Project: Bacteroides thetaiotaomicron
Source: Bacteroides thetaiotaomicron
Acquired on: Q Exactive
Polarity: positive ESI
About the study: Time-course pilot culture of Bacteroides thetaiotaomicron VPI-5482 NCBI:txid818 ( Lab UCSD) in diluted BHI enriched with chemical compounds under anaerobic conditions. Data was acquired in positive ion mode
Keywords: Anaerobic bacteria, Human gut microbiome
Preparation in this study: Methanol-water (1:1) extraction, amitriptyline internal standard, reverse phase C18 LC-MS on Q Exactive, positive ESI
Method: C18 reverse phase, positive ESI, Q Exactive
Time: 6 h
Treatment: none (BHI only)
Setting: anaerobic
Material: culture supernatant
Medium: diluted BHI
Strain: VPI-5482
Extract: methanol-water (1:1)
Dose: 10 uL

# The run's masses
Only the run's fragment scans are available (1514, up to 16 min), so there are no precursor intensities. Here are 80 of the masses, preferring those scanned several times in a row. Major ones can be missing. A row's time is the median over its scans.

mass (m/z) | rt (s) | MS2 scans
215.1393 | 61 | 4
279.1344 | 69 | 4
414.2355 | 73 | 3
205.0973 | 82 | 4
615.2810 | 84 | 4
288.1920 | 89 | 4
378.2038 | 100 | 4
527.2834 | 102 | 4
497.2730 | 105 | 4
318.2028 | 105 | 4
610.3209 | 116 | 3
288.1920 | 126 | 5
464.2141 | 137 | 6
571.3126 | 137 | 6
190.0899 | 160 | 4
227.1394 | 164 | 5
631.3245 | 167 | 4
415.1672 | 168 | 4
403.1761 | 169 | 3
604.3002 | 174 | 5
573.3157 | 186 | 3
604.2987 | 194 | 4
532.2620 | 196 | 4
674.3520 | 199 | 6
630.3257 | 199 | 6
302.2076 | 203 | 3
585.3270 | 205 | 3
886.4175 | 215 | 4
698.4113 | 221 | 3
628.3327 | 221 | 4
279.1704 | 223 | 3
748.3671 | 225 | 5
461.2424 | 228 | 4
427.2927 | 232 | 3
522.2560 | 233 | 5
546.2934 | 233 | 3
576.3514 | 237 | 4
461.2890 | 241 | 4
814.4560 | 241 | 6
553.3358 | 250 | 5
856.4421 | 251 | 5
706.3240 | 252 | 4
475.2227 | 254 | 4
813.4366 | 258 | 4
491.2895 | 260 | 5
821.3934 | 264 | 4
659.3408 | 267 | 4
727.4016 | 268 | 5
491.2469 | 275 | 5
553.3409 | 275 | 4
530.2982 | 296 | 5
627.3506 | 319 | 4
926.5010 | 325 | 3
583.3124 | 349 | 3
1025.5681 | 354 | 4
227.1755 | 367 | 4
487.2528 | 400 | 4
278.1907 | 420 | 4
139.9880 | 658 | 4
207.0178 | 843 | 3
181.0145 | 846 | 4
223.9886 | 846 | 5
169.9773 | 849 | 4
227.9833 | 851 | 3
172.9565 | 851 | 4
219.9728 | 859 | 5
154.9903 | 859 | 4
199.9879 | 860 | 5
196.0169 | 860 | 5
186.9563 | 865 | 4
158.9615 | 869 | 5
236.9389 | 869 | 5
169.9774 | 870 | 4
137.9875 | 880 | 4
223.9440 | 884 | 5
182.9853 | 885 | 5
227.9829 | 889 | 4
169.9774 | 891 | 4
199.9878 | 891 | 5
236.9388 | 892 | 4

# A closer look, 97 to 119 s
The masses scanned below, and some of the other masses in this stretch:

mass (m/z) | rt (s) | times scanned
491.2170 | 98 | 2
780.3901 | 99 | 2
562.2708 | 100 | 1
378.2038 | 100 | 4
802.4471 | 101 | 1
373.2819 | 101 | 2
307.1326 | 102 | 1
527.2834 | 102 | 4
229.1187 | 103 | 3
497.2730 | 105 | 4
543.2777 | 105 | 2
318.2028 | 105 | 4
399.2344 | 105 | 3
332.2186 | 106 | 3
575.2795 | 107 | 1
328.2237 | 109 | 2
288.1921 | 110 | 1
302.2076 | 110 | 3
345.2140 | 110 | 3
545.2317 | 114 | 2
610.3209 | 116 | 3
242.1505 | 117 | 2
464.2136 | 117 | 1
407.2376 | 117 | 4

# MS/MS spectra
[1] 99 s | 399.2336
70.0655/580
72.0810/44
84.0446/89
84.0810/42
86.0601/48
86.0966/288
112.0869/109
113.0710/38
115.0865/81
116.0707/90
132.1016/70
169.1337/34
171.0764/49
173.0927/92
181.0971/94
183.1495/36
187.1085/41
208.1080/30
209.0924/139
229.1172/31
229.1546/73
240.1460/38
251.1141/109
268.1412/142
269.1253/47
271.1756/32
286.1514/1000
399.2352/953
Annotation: Probably not a sample metabolite as such: magnesium adduct ion, MgC18H35N2O6+. (p = 0.51)

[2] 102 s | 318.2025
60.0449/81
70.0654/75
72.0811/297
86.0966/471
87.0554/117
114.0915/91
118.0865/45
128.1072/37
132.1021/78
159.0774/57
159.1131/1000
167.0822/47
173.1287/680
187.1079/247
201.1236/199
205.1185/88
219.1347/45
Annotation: Likely formula C14H27N3O5 ([M+H]+, ion C14H28N3O5+). (p = 0.99). Class: Carboxylic acids and derivatives.
Structure candidates for C14H27N3O5 [M+H]+, most likely first:
Ser-Val-Ile, CCC(C)C(NC(=O)C(NC(=O)C(N)CO)C(C)C)C(=O)O 0.20
Ser-Val-Leu, CC(C)CC(NC(=O)C(NC(=O)C(N)CO)C(C)C)C(=O)O 0.15
Ser-Leu-Val, CC(C)CC(NC(=O)C(N)CO)C(=O)NC(C(=O)O)C(C)C 0.07
something else 0.58
Assigned peaks:
60.0449 = C2H6NO+
70.0654 = C4H8N+
72.0811 = C4H10N+
86.0966 = C5H12N+
87.0554 = C3H7N2O+
114.0915 = C6H12NO+
118.0865 = C5H12NO2+
132.1021 = C6H14NO2+
159.0774 = C6H11N2O3+
159.1131 = C7H15N2O2+
167.0822 = C8H11N2O2+
173.1287 = C8H17N2O2+
187.1079 = C8H15N2O3+
201.1236 = C9H17N2O3+
205.1185 = C8H17N2O4+
219.1347 = C9H19N2O4+ (C5H9NO lost)

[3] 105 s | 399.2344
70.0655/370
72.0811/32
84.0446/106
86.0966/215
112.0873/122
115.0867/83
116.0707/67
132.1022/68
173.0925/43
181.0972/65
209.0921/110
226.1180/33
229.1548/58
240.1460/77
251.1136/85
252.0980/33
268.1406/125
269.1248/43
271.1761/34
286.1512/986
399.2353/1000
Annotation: Probably not a sample metabolite as such: magnesium adduct ion, MgC18H35N2O6+. (p = 0.51)

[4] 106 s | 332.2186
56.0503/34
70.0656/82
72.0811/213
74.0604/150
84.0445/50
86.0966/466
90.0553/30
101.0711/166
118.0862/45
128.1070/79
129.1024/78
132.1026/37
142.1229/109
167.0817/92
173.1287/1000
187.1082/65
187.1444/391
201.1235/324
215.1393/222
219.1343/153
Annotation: Likely formula C15H29N3O5 ([M+H]+, ion C15H30N3O5+). (p = 1.00).
Structure candidates for C15H29N3O5 [M+H]+, most likely first:
Thr-Val-Leu, CC(C)CC(NC(=O)C(NC(=O)C(N)C(C)O)C(C)C)C(=O)O 0.20
Thr-Val-Ile, CCC(C)C(NC(=O)C(NC(=O)C(N)C(C)O)C(C)C)C(=O)O 0.14
something else 0.66
Assigned peaks:
70.0656 = C4H8N+
72.0811 = C4H10N+
74.0604 = C3H8NO+
84.0445 = C4H6NO+
86.0966 = C5H12N+
101.0711 = C4H9N2O+
118.0862 = C5H12NO2+
128.1070 = C7H14NO+
129.1024 = C6H13N2O+
142.1229 = C8H16NO+
167.0817 = C8H11N2O2+
173.1287 = C8H17N2O2+
187.1082 = C8H15N2O3+
187.1444 = C9H19N2O2+
201.1235 = C9H17N2O3+
215.1393 = C10H19N2O3+
219.1343 = C9H19N2O4+

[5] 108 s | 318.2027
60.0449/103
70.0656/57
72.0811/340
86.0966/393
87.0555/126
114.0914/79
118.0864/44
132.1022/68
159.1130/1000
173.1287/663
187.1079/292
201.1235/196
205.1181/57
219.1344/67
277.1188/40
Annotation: Likely formula C14H27N3O5 ([M+H]+, ion C14H28N3O5+). (p = 1.00). Class: Carboxylic acids and derivatives.
Structure candidates for C14H27N3O5 [M+H]+, most likely first:
Ser-Val-Ile, CCC(C)C(NC(=O)C(NC(=O)C(N)CO)C(C)C)C(=O)O 0.20
Ser-Val-Leu, CC(C)CC(NC(=O)C(NC(=O)C(N)CO)C(C)C)C(=O)O 0.15
Ser-Leu-Val, CC(C)CC(NC(=O)C(N)CO)C(=O)NC(C(=O)O)C(C)C 0.07
something else 0.58
Assigned peaks:
60.0449 = C2H6NO+
70.0656 = C4H8N+
72.0811 = C4H10N+
86.0966 = C5H12N+
87.0555 = C3H7N2O+
114.0914 = C6H12NO+
118.0864 = C5H12NO2+
132.1022 = C6H14NO2+
159.1130 = C7H15N2O2+
173.1287 = C8H17N2O2+
187.1079 = C8H15N2O3+
201.1235 = C9H17N2O3+
205.1181 = C8H17N2O4+
219.1344 = C9H19N2O4+ (C5H9NO lost)

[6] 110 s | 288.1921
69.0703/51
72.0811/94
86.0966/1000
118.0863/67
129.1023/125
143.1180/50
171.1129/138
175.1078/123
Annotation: Tentatively Ile-Gly-Val, CCC(C)C(N)C(=O)NCC(=O)NC(C(=O)O)C(C)C or a related isomer (C13H25N3O4, [M+H]+). (p = 0.57). Class: Polypeptides.
Assigned peaks:
69.0703 = C5H9+
72.0811 = C4H10N+
86.0966 = C5H12N+
118.0863 = C5H12NO2+
129.1023 = C6H13N2O+
143.1180 = C7H15N2O+
171.1129 = C8H15N2O2+
175.1078 = C7H15N2O3+

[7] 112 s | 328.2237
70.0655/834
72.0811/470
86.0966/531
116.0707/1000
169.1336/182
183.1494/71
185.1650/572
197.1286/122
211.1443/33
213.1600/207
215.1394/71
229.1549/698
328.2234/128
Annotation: Likely formula C16H29N3O4 ([M+H]+, ion C16H30N3O4+). (p = 0.99). Class: Carboxylic acids and derivatives.
Structure candidates for C16H29N3O4 [M+H]+, most likely first:
Ile-Val-Pro, CCC(C)C(N)C(=O)NC(C(=O)N1CCCC1C(=O)O)C(C)C 0.14
Leu-Val-Pro, CC(C)CC(N)C(=O)NC(C(=O)N1CCCC1C(=O)O)C(C)C 0.06
Val-Ile-Pro, CCC(C)C(NC(=O)C(N)C(C)C)C(=O)N1CCCC1C(=O)O 0.06
something else 0.74
Assigned peaks:
70.0655 = C4H8N+
72.0811 = C4H10N+
86.0966 = C5H12N+
116.0707 = C5H10NO2+
169.1336 = C9H17N2O+
183.1494 = C10H19N2O+
185.1650 = C10H21N2O+
197.1286 = C10H17N2O2+
213.1600 = C11H21N2O2+
215.1394 = C10H19N2O3+
229.1549 = C11H21N2O3+ (C5H9NO lost)
328.2234 = precursor

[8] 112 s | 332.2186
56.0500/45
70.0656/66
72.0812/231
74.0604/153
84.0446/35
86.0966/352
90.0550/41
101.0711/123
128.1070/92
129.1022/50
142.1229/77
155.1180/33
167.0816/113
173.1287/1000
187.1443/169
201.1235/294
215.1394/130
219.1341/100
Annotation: Likely formula C15H29N3O5 ([M+H]+, ion C15H30N3O5+). (p = 1.00).
Structure candidates for C15H29N3O5 [M+H]+, most likely first:
Thr-Val-Leu, CC(C)CC(NC(=O)C(NC(=O)C(N)C(C)O)C(C)C)C(=O)O 0.20
Thr-Val-Ile, CCC(C)C(NC(=O)C(NC(=O)C(N)C(C)O)C(C)C)C(=O)O 0.14
something else 0.66
Assigned peaks:
56.0500 = C3H6N+
70.0656 = C4H8N+
72.0812 = C4H10N+
74.0604 = C3H8NO+
86.0966 = C5H12N+
90.0550 = C3H8NO2+
101.0711 = C4H9N2O+
128.1070 = C7H14NO+
129.1022 = C6H13N2O+
142.1229 = C8H16NO+
167.0816 = C8H11N2O2+
173.1287 = C8H17N2O2+
187.1443 = C9H19N2O2+
201.1235 = C9H17N2O3+
215.1394 = C10H19N2O3+
219.1341 = C9H19N2O4+

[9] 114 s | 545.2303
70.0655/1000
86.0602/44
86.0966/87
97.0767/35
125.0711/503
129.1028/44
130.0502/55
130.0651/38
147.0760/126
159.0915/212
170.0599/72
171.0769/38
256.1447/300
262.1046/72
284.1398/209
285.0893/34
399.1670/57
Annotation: Low-mass fragments fit 159.0915 C10H11N2+, 147.0760 C5H11N2O3+, 130.0502 C5H8NO3+, 125.0711 C6H9N2O+, 86.0966 C5H12N+, 70.0655 C4H8N+. Possible markers: 159.0915 (tryptophan immonium), 70.0655 (proline immonium). Tentative formulas, best first: C19H37N4O14+, score 0.31. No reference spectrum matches.

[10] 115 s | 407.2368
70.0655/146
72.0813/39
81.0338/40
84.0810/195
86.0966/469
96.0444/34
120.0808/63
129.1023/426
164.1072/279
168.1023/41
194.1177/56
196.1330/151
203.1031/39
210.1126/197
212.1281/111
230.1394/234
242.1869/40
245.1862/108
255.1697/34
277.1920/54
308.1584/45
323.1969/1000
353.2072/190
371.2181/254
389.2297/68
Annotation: Low-mass fragments fit 164.1072 C10H14NO+, 129.1023 C6H13N2O+, 120.0808 C8H10N+, 86.0966 C5H12N+, 84.0810 C5H10N+, 70.0655 C4H8N+. Possible markers: 86.0966 (leucine or isoleucine immonium), 84.0810 (lysine or pipecolate immonium). No formula scored well. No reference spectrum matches.

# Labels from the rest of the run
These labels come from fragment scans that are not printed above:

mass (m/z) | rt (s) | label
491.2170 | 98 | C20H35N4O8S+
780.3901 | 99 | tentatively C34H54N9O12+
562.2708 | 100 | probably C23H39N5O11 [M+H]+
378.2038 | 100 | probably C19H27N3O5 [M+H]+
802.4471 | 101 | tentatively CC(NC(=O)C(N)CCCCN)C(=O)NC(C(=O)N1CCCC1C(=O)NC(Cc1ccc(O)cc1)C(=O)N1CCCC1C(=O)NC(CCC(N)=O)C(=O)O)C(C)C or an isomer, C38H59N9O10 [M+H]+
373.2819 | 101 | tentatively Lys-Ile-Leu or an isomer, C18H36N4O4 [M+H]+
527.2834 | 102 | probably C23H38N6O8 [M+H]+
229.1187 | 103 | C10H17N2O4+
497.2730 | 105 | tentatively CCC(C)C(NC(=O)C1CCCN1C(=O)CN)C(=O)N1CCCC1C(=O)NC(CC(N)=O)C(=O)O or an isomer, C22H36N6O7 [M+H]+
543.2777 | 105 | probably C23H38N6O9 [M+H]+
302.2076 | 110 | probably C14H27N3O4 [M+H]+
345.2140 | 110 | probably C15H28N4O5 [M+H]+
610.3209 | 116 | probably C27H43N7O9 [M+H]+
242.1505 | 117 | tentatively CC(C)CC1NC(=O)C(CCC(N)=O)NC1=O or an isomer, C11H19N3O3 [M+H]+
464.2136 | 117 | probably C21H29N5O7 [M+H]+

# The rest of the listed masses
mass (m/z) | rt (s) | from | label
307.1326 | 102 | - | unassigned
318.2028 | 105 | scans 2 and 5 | probably C14H27N3O5 [M+H]+
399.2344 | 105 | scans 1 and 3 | probably a magnesium adduct ion
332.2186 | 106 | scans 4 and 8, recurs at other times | probably C15H29N3O5 [M+H]+ (perhaps background, or a peak's tail)
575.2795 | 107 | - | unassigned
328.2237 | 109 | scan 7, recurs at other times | probably C16H29N3O4 [M+H]+ (perhaps background, or a peak's tail)
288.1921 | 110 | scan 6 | tentatively Ile-Gly-Val or an isomer, C13H25N3O4 [M+H]+
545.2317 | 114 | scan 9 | unassigned
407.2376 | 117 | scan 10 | unassigned